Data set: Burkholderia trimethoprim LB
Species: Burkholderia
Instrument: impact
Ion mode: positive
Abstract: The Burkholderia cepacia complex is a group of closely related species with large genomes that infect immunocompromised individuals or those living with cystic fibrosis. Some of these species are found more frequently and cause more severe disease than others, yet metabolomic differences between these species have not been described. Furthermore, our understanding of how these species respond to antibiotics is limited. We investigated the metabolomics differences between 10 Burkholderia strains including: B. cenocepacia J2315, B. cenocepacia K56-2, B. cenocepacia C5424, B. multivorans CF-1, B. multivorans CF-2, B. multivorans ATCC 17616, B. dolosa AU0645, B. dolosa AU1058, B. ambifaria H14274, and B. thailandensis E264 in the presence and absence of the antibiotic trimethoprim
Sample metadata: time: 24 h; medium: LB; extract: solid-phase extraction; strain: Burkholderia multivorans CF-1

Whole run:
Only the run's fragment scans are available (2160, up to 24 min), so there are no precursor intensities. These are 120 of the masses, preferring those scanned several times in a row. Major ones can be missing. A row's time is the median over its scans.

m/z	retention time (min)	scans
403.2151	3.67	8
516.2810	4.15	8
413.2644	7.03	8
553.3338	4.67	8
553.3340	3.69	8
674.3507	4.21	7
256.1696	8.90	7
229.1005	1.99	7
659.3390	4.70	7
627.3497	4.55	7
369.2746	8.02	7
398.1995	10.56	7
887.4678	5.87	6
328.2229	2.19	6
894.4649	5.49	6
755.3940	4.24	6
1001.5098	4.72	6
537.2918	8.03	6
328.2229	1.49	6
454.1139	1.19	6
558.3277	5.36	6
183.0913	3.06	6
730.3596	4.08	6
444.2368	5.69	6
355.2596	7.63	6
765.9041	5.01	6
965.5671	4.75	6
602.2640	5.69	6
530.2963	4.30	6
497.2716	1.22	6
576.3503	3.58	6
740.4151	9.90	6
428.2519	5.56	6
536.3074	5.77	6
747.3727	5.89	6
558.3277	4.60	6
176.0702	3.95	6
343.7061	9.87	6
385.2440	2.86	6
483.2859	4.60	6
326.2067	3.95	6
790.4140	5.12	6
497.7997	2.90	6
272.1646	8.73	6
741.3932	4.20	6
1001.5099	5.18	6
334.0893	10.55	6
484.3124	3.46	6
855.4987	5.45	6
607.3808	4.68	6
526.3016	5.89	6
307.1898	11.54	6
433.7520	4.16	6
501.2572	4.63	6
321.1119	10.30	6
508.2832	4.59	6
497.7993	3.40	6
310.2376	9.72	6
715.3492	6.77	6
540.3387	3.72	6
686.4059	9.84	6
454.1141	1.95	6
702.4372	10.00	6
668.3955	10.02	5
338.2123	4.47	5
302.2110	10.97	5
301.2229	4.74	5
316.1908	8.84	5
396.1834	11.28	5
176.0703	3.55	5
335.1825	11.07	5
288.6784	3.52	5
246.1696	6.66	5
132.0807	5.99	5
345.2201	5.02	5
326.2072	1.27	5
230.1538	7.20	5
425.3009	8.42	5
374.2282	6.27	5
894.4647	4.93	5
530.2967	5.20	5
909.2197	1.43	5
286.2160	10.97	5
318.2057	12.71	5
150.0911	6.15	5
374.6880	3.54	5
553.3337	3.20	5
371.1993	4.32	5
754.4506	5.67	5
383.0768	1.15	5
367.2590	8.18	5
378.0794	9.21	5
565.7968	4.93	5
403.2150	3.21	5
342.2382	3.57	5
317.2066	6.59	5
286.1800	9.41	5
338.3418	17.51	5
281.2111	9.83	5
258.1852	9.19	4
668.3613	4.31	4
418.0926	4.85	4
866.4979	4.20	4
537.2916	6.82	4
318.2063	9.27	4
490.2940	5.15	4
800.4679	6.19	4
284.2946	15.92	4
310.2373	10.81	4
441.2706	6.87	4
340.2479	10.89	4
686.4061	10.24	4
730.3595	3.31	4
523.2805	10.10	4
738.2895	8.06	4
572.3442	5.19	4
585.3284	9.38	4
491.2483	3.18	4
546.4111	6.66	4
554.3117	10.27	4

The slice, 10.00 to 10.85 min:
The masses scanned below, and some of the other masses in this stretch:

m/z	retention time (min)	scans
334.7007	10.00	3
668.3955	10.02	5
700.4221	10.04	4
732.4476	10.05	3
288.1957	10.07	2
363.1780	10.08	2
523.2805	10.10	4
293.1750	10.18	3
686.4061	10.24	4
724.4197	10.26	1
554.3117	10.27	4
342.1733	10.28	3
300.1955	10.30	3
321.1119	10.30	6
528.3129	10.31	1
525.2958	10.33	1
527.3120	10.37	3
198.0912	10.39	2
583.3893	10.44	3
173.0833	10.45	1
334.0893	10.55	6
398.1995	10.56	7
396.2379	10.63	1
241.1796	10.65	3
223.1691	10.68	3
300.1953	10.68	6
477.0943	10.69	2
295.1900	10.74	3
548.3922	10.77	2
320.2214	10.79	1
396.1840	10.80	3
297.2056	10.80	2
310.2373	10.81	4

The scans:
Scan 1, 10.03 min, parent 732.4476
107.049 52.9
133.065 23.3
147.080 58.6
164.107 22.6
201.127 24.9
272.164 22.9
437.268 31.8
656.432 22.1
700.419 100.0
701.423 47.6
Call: Losses from the precursor: CH4O to 700.419. Low-mass fragments fit 164.107 C10H14NO+, 107.049 C7H7O+. Formula candidates: C44H62NO8+, score 0.22. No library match.

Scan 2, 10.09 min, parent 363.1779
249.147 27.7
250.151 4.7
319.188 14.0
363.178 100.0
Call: Likely formula C18H28O6 ([M+Na]+, ion C18H28NaO6+). (p = 0.81).
Peak formulas, by exact mass:
  249.147 C13H22NaO3+
  319.188 C17H28NaO4+ loss of CO2
  363.178 C18H28NaO6+ (precursor)

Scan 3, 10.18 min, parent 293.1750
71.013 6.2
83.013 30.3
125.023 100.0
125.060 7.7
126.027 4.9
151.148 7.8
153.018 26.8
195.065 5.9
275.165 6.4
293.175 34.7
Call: Ion formula C17H25O4+; adduct and structure open. (p = 0.99).
Peak formulas, by exact mass:
  71.013 C3H3O2+
  83.013 C4H3O2+
  125.023 C6H5O3+
  125.060 C7H9O2+
  151.148 C11H19+
  153.018 C7H5O4+
  195.065 C10H11O4+ loss of C7H14
  275.165 C17H23O3+ loss of H2O
  293.175 C17H25O4+ (precursor)

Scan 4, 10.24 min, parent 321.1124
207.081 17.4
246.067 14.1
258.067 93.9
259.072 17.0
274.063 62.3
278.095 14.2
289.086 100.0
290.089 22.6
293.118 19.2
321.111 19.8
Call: Ion formula C20H17O4+; adduct and structure open. (p = 1.00).
Peak formulas, by exact mass:
  207.081 C15H11O+
  246.067 C17H10O2+•
  258.067 C18H10O2+•
  274.063 C18H10O3+•
  278.095 C18H14O3+•
  289.086 C19H13O3+ loss of CH4O
  293.118 C19H17O3+ loss of CO
  321.111 C20H17O4+ (precursor)

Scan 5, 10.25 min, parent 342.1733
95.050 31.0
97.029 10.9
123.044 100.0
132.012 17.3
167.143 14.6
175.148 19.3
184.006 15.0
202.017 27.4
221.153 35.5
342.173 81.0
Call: Best ion formula, uncertain: C17H28NO4S+. (p = 0.82).
Peak formulas, by exact mass:
  95.050 C6H7O+
  97.029 C5H5O2+
  123.044 C7H7O2+
  132.012 C4H6NO2S+
  167.143 C11H19O+
  175.148 C13H19+
  184.006 C7H6NO3S+
  202.017 C7H8NO4S+
  221.153 C14H21O2+
  342.173 C17H28NO4S+ (precursor)

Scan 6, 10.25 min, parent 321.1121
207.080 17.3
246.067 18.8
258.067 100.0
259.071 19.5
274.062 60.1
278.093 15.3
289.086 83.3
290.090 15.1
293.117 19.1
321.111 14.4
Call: Ion formula C20H17O4+; adduct and structure open. (p = 1.00).
Peak formulas, by exact mass:
  207.080 C15H11O+
  246.067 C17H10O2+•
  258.067 C18H10O2+•
  274.062 C18H10O3+•
  278.093 C18H14O3+•
  289.086 C19H13O3+ loss of CH4O
  293.117 C19H17O3+ loss of CO
  321.111 C20H17O4+ (precursor)

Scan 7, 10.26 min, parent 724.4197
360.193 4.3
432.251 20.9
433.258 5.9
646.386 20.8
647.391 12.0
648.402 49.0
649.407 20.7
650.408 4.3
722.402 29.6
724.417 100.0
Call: Formula candidates: C45H58NO7+, score 0.33. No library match.

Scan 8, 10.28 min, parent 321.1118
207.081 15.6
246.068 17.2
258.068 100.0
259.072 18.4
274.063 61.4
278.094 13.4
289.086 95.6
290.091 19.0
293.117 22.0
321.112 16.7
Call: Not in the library, but it fragments like Terphenyllin (COc1cc(-c2ccc(O)cc2)c(OC)c(O)c1-c1ccc(O)cc1) offset by -18.0106 = -H2O. 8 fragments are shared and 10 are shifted. Ion formula C20H17O4+. The link is tentative.
Peak formulas, by exact mass:
  207.081 C15H11O+
  246.068 C17H10O2+•
  258.068 C18H10O2+•
  274.063 C18H10O3+•
  289.086 C19H13O3+ loss of CH4O
  321.112 C20H17O4+ (precursor)

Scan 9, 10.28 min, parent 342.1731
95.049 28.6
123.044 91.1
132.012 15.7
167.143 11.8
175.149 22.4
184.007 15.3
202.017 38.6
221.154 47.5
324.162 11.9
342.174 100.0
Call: Best ion formula, uncertain: C17H28NO4S+. (p = 0.82).
Peak formulas, by exact mass:
  95.049 C6H7O+
  123.044 C7H7O2+
  132.012 C4H6NO2S+
  167.143 C11H19O+
  175.149 C13H19+
  184.007 C7H6NO3S+
  202.017 C7H8NO4S+
  221.154 C14H21O2+
  324.162 C17H26NO3S+ loss of H2O
  342.174 C17H28NO4S+ (precursor)

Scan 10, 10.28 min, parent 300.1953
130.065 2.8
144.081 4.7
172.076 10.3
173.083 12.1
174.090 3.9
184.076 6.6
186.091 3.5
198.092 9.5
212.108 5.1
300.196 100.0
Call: Level 2: C19H25NO2 | [M+H]+ | CCCCCCC=CCc1c(C)c(O)c2ccccc2[n+]1[O-].
Peak formulas, by exact mass:
  130.065 C9H8N+
  144.081 C10H10N+
  172.076 C11H10NO+
  173.083 C11H11NO+•
  184.076 C12H10NO+
  186.091 C12H12NO+
  198.092 C13H12NO+
  212.108 C14H14NO+ loss of C5H12O
  300.196 C19H26NO2+ (precursor)

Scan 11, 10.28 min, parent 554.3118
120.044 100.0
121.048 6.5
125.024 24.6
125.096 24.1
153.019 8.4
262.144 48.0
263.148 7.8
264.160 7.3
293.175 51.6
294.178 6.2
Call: Low-mass fragments fit 125.096 C8H13O+, 125.024 C6H5O3+. No formula scored well. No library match.

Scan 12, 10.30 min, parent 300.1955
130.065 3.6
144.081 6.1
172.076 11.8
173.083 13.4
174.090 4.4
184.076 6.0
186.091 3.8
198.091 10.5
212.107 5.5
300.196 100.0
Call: [M+H]+ of C19H25NO2; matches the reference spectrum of [n+]1([O-])c(CC=CCCCCCC)c(C)c(O)c2ccccc21.
Peak formulas, by exact mass:
  130.065 C9H8N+
  144.081 C10H10N+
  172.076 C11H10NO+
  173.083 C11H11NO+•
  184.076 C12H10NO+
  186.091 C12H12NO+
  198.091 C13H12NO+
  212.107 C14H14NO+ loss of C5H12O
  300.196 C19H26NO2+ (precursor)

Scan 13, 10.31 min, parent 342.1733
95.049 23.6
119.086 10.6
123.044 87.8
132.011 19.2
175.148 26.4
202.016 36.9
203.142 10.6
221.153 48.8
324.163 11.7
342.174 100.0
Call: Best ion formula, uncertain: C17H28NO4S+. (p = 0.82).
Peak formulas, by exact mass:
  95.049 C6H7O+
  119.086 C9H11+
  123.044 C7H7O2+
  132.011 C4H6NO2S+
  175.148 C13H19+
  202.016 C7H8NO4S+
  203.142 C14H19O+
  221.153 C14H21O2+
  324.163 C17H26NO3S+ loss of H2O
  342.174 C17H28NO4S+ (precursor)

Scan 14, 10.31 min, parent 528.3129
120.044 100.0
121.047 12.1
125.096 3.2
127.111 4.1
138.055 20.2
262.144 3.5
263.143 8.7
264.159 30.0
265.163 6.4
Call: Best ion formula, uncertain: C30H43N2O6+. The selected precursor is its M+1 isotope peak. (p = 0.70)

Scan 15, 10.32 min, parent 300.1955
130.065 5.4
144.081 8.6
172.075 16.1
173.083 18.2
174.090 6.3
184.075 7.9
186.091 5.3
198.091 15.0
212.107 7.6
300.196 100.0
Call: Level 2: C19H25NO2 | [M+H]+ | CCCCCCC=CCc1c(C)c(O)c2ccccc2[n+]1[O-].
Peak formulas, by exact mass:
  130.065 C9H8N+
  144.081 C10H10N+
  172.075 C11H10NO+
  173.083 C11H11NO+•
  184.075 C12H10NO+
  186.091 C12H12NO+
  198.091 C13H12NO+
  212.107 C14H14NO+ loss of C5H12O
  300.196 C19H26NO2+ (precursor)

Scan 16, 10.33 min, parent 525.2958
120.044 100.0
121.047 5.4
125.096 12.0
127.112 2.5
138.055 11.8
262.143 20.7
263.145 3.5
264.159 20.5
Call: Formula candidates: C30H41N2O6+, score 0.59. If C30H41N2O6+: fragment formulas: 264.159 C15H22NO3+, 262.143 C15H20NO3+, 138.055 C7H8NO2+, 125.096 C8H13O+, 120.044 C7H6NO+. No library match.

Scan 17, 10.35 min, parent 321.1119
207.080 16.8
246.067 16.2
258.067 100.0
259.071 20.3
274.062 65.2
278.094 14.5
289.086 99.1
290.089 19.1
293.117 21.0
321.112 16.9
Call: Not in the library, but it fragments like Terphenyllin (COc1cc(-c2ccc(O)cc2)c(OC)c(O)c1-c1ccc(O)cc1) offset by -18.0106 = -H2O. (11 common, 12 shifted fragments) Ion formula C20H17O4+. The link is tentative.
Peak formulas, by exact mass:
  207.080 C15H11O+
  246.067 C17H10O2+•
  258.067 C18H10O2+•
  274.062 C18H10O3+•
  289.086 C19H13O3+ loss of CH4O
  321.112 C20H17O4+ (precursor)

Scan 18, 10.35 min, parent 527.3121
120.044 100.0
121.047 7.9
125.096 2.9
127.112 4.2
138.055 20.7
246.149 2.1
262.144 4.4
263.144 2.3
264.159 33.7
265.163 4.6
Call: Best ion formula, uncertain: C30H43N2O6+. (p = 0.81).
Ranked candidates for C15H21NO3 [2M+H]+:
  N-octanoylanthranilic acid, CCCCCCCC(=O)Nc1ccccc1C(=O)O, p=0.26
  octanoyl 2-aminobenzoate, CCCCCCCC(=O)OC(=O)c1ccccc1N, p=0.05
  other, p=0.69
Peak formulas, by exact mass:
  120.044 C7H6NO+
  127.112 C8H15O+
  138.055 C7H8NO2+
  262.144 C15H20NO3+
  264.159 C15H22NO3+

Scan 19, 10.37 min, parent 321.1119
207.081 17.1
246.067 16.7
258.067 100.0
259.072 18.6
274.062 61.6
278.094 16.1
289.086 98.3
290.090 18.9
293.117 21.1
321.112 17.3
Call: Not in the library, but it fragments like Terphenyllin (COc1cc(-c2ccc(O)cc2)c(OC)c(O)c1-c1ccc(O)cc1) offset by -18.0106 = -H2O. 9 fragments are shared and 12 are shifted. Ion formula C20H17O4+. The scaffold is a hypothesis.
Peak formulas, by exact mass:
  207.081 C15H11O+
  246.067 C17H10O2+•
  258.067 C18H10O2+•
  274.062 C18H10O3+•
  289.086 C19H13O3+ loss of CH4O
  321.112 C20H17O4+ (precursor)

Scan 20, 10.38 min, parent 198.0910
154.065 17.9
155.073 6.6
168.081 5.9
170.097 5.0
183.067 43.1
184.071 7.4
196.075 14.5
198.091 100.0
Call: Ion formula C13H12NO+; adduct and structure open. (p = 1.00).
Peak formulas, by exact mass:
  154.065 C11H8N+ loss of C2H4O
  155.073 C11H9N+•
  168.081 C12H10N+ loss of CH2O
  170.097 C12H12N+ loss of CO
  183.067 C12H9NO+•
  198.091 C13H12NO+ (precursor)

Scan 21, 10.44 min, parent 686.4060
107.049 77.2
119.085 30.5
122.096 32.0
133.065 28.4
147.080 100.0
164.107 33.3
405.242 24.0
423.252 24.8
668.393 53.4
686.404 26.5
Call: Low-mass fragments fit 164.107 C10H14NO+, 122.096 C8H12N+, 119.085 C9H11+, 107.049 C7H7O+. Formula candidates: C42H56NO7+, score 0.46. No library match.

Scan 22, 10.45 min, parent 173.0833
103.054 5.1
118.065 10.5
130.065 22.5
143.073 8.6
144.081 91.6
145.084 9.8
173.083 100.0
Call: Low-mass fragments fit 144.081 C10H10N+, 130.065 C9H8N+, 118.065 C8H8N+, 103.054 C8H7+. No formula scored well. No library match.

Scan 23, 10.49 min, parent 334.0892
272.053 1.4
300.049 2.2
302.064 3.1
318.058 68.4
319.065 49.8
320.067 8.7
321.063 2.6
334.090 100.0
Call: Likely formula C20H15NO2S ([M+H]+, ion C20H16NO2S+). (p = 0.97).
Peak formulas, by exact mass:
  302.064 C19H12NOS+ loss of CH4O
  318.058 C19H12NO2S+ loss of CH4
  319.065 C19H13NO2S+•
  334.090 C20H16NO2S+ (precursor)

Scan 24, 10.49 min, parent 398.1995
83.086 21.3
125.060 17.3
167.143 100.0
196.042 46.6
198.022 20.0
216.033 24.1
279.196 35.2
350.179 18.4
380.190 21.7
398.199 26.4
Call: Best ion formula, uncertain: C20H32NO5S+. (p = 0.67).
Peak formulas, by exact mass:
  83.086 C6H11+
  125.060 C7H9O2+
  167.143 C11H19O+
  196.042 C9H10NO2S+
  198.022 C8H8NO3S+
  216.033 C8H10NO4S+
  279.196 C17H27O3+
  350.179 C19H28NO3S+ loss of CH4O2
  380.190 C20H30NO4S+ loss of H2O
  398.199 C20H32NO5S+ (precursor)

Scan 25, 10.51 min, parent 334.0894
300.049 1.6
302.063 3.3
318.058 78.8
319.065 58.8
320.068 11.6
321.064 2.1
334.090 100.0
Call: Likely formula C20H15NO2S ([M+H]+, ion C20H16NO2S+). (p = 0.97).
Peak formulas, by exact mass:
  302.063 C19H12NOS+ loss of CH4O
  318.058 C19H12NO2S+ loss of CH4
  319.065 C19H13NO2S+•
  334.090 C20H16NO2S+ (precursor)

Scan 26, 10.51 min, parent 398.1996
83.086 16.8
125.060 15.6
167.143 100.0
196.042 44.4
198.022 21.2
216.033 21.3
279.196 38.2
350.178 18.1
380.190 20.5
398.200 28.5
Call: Best ion formula, uncertain: C20H32NO5S+. (p = 0.67).
Peak formulas, by exact mass:
  83.086 C6H11+
  125.060 C7H9O2+
  167.143 C11H19O+
  196.042 C9H10NO2S+
  198.022 C8H8NO3S+
  216.033 C8H10NO4S+
  279.196 C17H27O3+
  350.178 C19H28NO3S+ loss of CH4O2
  380.190 C20H30NO4S+ loss of H2O
  398.200 C20H32NO5S+ (precursor)

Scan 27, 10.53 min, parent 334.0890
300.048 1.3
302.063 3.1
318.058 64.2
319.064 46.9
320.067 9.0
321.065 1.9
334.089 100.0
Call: Likely formula C20H15NO2S ([M+H]+, ion C20H16NO2S+). (p = 0.97).
Peak formulas, by exact mass:
  302.063 C19H12NOS+ loss of CH4O
  318.058 C19H12NO2S+ loss of CH4
  319.064 C19H13NO2S+•
  334.089 C20H16NO2S+ (precursor)

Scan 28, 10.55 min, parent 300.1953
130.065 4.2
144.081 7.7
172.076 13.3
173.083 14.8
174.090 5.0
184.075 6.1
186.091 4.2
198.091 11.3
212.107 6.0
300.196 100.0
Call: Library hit: CCCCCCC=CCc1c(C)c(O)c2ccccc2[n+]1[O-]; C19H25NO2; [M+H]+.
Peak formulas, by exact mass:
  130.065 C9H8N+
  144.081 C10H10N+
  172.076 C11H10NO+
  173.083 C11H11NO+•
  184.075 C12H10NO+
  186.091 C12H12NO+
  198.091 C13H12NO+
  212.107 C14H14NO+ loss of C5H12O
  300.196 C19H26NO2+ (precursor)

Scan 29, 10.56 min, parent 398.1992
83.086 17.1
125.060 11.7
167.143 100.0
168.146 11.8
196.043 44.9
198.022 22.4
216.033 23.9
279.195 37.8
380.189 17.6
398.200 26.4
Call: Best ion formula, uncertain: C20H32NO5S+. (p = 0.67).
Peak formulas, by exact mass:
  83.086 C6H11+
  125.060 C7H9O2+
  167.143 C11H19O+
  196.043 C9H10NO2S+
  198.022 C8H8NO3S+
  216.033 C8H10NO4S+
  279.195 C17H27O3+
  380.189 C20H30NO4S+ loss of H2O
  398.200 C20H32NO5S+ (precursor)

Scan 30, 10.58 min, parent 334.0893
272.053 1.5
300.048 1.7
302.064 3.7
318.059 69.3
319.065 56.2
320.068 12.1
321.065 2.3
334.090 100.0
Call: Likely formula C20H15NO2S ([M+H]+, ion C20H16NO2S+). (p = 0.97).
Peak formulas, by exact mass:
  302.064 C19H12NOS+ loss of CH4O
  318.059 C19H12NO2S+ loss of CH4
  319.065 C19H13NO2S+•
  334.090 C20H16NO2S+ (precursor)

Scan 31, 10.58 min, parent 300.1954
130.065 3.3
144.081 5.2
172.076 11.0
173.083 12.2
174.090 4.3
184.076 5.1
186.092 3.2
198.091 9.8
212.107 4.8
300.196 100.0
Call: [M+H]+ of C19H25NO2; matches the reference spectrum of CCCCCCC=CCc1c(C)c(O)c2ccccc2[n+]1[O-].
Peak formulas, by exact mass:
  130.065 C9H8N+
  144.081 C10H10N+
  172.076 C11H10NO+
  173.083 C11H11NO+•
  184.076 C12H10NO+
  186.092 C12H12NO+
  198.091 C13H12NO+
  212.107 C14H14NO+ loss of C5H12O
  300.196 C19H26NO2+ (precursor)

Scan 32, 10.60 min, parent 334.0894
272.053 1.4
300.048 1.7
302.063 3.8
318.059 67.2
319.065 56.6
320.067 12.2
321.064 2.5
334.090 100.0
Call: Likely formula C20H15NO2S ([M+H]+, ion C20H16NO2S+). (p = 0.97).
Peak formulas, by exact mass:
  302.063 C19H12NOS+ loss of CH4O
  318.059 C19H12NO2S+ loss of CH4
  319.065 C19H13NO2S+•
  334.090 C20H16NO2S+ (precursor)

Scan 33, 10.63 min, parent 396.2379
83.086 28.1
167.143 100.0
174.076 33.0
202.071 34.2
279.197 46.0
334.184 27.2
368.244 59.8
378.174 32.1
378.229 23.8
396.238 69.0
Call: Ion formula C21H34NO6+; adduct and structure open. (p = 0.93).
Peak formulas, by exact mass:
  83.086 C6H11+
  167.143 C11H19O+
  174.076 C7H12NO4+
  202.071 C8H12NO5+
  279.197 C20H25N+•
  368.244 C20H34NO5+ loss of CO
  378.229 C21H32NO5+ loss of H2O
  396.238 C21H34NO6+ (precursor)

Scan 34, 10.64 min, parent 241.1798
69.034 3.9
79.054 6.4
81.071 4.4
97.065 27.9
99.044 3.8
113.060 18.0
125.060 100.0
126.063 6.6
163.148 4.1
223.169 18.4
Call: Ion formula C14H25O3+; adduct and structure open. (p = 1.00).
Peak formulas, by exact mass:
  79.054 C6H7+
  81.071 C6H9+
  97.065 C6H9O+
  113.060 C6H9O2+
  125.060 C7H9O2+
  163.148 C12H19+ loss of C2H6O3
  223.169 C14H23O2+ loss of H2O

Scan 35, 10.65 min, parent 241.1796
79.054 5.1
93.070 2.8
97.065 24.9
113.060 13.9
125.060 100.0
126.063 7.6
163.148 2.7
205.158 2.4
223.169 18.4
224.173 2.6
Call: Ion formula C14H25O3+; adduct and structure open. (p = 1.00).
Peak formulas, by exact mass:
  79.054 C6H7+
  97.065 C6H9O+
  113.060 C6H9O2+
  125.060 C7H9O2+
  223.169 C14H23O2+ loss of H2O

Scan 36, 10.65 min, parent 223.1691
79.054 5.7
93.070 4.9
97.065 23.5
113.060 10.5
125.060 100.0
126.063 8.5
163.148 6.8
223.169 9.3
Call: Ion formula C14H23O2+; adduct and structure open. (p = 1.00).
Peak formulas, by exact mass:
  79.054 C6H7+
  93.070 C7H9+
  97.065 C6H9O+
  113.060 C6H9O2+
  125.060 C7H9O2+ loss of C7H14
  163.148 C12H19+ loss of C2H4O2
  223.169 C14H23O2+ (precursor)

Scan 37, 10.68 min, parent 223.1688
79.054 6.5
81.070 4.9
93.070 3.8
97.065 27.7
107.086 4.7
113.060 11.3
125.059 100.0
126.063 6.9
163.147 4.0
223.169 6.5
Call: Ion formula C14H23O2+; adduct and structure open. (p = 1.00).
Peak formulas, by exact mass:
  79.054 C6H7+
  81.070 C6H9+
  97.065 C6H9O+
  107.086 C8H11+
  113.060 C6H9O2+
  125.059 C7H9O2+ loss of C7H14
  163.147 C12H19+ loss of C2H4O2
  223.169 C14H23O2+ (precursor)

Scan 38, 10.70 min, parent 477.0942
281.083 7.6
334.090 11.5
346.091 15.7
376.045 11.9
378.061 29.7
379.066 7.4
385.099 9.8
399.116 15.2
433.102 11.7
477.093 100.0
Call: Best ion formula, uncertain: C25H21N2O4S2+. (p = 0.58).
Peak formulas, by exact mass:
  334.090 C20H16NO2S+
  346.091 C21H16NO2S+
  376.045 C21H14NO2S2+
  378.061 C21H16NO2S2+ loss of C4H5NO2
  385.099 C23H17N2O2S+ loss of C2H4O2S
  399.116 C24H19N2O2S+ loss of CH2O2S
  433.102 C24H21N2O2S2+ loss of CO2
  477.093 C25H21N2O4S2+ (precursor)

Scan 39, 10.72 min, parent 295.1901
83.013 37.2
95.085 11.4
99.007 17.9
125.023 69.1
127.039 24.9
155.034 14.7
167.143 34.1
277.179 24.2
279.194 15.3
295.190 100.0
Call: Ion formula C17H27O4+; adduct and structure open. (p = 0.99).
Peak formulas, by exact mass:
  83.013 C4H3O2+
  95.085 C7H11+
  99.007 C4H3O3+
  125.023 C6H5O3+
  127.039 C6H7O3+
  155.034 C7H7O4+
  167.143 C11H19O+
  277.179 C17H25O3+ loss of H2O
  295.190 C17H27O4+ (precursor)

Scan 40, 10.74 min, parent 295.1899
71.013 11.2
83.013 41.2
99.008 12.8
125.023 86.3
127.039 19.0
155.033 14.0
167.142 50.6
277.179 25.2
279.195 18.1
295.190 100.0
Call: Ion formula C17H27O4+; adduct and structure open. (p = 0.99).
Peak formulas, by exact mass:
  71.013 C3H3O2+
  83.013 C4H3O2+
  99.008 C4H3O3+
  125.023 C6H5O3+
  127.039 C6H7O3+
  155.033 C7H7O4+
  167.142 C11H19O+
  277.179 C17H25O3+ loss of H2O
  295.190 C17H27O4+ (precursor)

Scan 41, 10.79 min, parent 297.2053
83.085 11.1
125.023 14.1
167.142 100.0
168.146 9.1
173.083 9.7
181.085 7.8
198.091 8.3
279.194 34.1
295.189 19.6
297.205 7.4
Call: Likely formula C17H28O4 ([M+H]+, ion C17H29O4+). (p = 0.76).
Peak formulas, by exact mass:
  83.085 C6H11+
  125.023 C6H5O3+
  167.142 C11H19O+
  181.085 C10H13O3+
  279.194 C17H27O3+ loss of H2O
  297.205 C17H29O4+ (precursor)

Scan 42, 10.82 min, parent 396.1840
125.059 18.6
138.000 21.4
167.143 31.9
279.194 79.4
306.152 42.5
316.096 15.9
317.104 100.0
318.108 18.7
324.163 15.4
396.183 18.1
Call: Best ion formula, uncertain: C20H30NO5S+. (p = 0.69).
Ranked candidates for C20H29NO5S [M+H]+:
  latrunculin B, CC1=CC(=O)OC2CC(CCC(C)C=CCC1)OC(O)(C1CSC(=O)N1)C2, p=0.21
  other, p=0.79
Peak formulas, by exact mass:
  125.059 C7H9O2+
  138.000 C6H4NOS+
  167.143 C11H19O+
  279.194 C17H27O3+
  306.152 C17H24NO2S+ loss of C3H6O3
  324.163 C17H26NO3S+ loss of C3H4O2
  396.183 C20H30NO5S+ (precursor)

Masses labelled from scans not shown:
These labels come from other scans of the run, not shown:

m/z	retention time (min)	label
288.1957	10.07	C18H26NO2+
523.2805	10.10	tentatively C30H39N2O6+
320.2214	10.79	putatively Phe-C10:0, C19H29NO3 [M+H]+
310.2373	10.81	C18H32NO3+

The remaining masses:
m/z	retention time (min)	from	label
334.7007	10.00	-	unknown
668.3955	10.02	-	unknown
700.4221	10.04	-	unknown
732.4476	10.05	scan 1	unknown
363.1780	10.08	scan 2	probably C18H28O6 [M+Na]+
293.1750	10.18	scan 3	C17H25O4+
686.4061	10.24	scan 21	unknown
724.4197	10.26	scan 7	unknown
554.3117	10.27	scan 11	unknown
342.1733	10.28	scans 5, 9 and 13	tentatively C17H28NO4S+
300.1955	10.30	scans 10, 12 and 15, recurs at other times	putatively CCCCCCC=CCc1c(C)c(O)c2ccccc2[n+]1[O-], C19H25NO2 [M+H]+ (perhaps background, or a peak's tail)
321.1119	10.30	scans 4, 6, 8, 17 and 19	C20H17O4+
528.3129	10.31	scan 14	perhaps an isotope peak of C30H43N2O6+
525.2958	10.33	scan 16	unknown
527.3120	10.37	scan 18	tentatively C30H43N2O6+
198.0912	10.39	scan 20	C13H12NO+
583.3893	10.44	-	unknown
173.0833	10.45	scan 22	unknown
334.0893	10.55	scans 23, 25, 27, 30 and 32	probably C20H15NO2S [M+H]+
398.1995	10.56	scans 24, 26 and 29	tentatively C20H32NO5S+
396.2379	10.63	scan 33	C21H34NO6+
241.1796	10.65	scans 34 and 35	C14H25O3+
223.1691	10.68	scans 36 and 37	C14H23O2+
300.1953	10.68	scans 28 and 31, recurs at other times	putatively CCCCCCC=CCc1c(C)c(O)c2ccccc2[n+]1[O-], C19H25NO2 [M+H]+ (perhaps background, or a peak's tail)
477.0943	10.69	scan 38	tentatively C25H21N2O4S2+
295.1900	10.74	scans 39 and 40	C17H27O4+
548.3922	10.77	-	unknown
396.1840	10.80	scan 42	tentatively C20H30NO5S+
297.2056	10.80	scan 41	probably C17H28O4 [M+H]+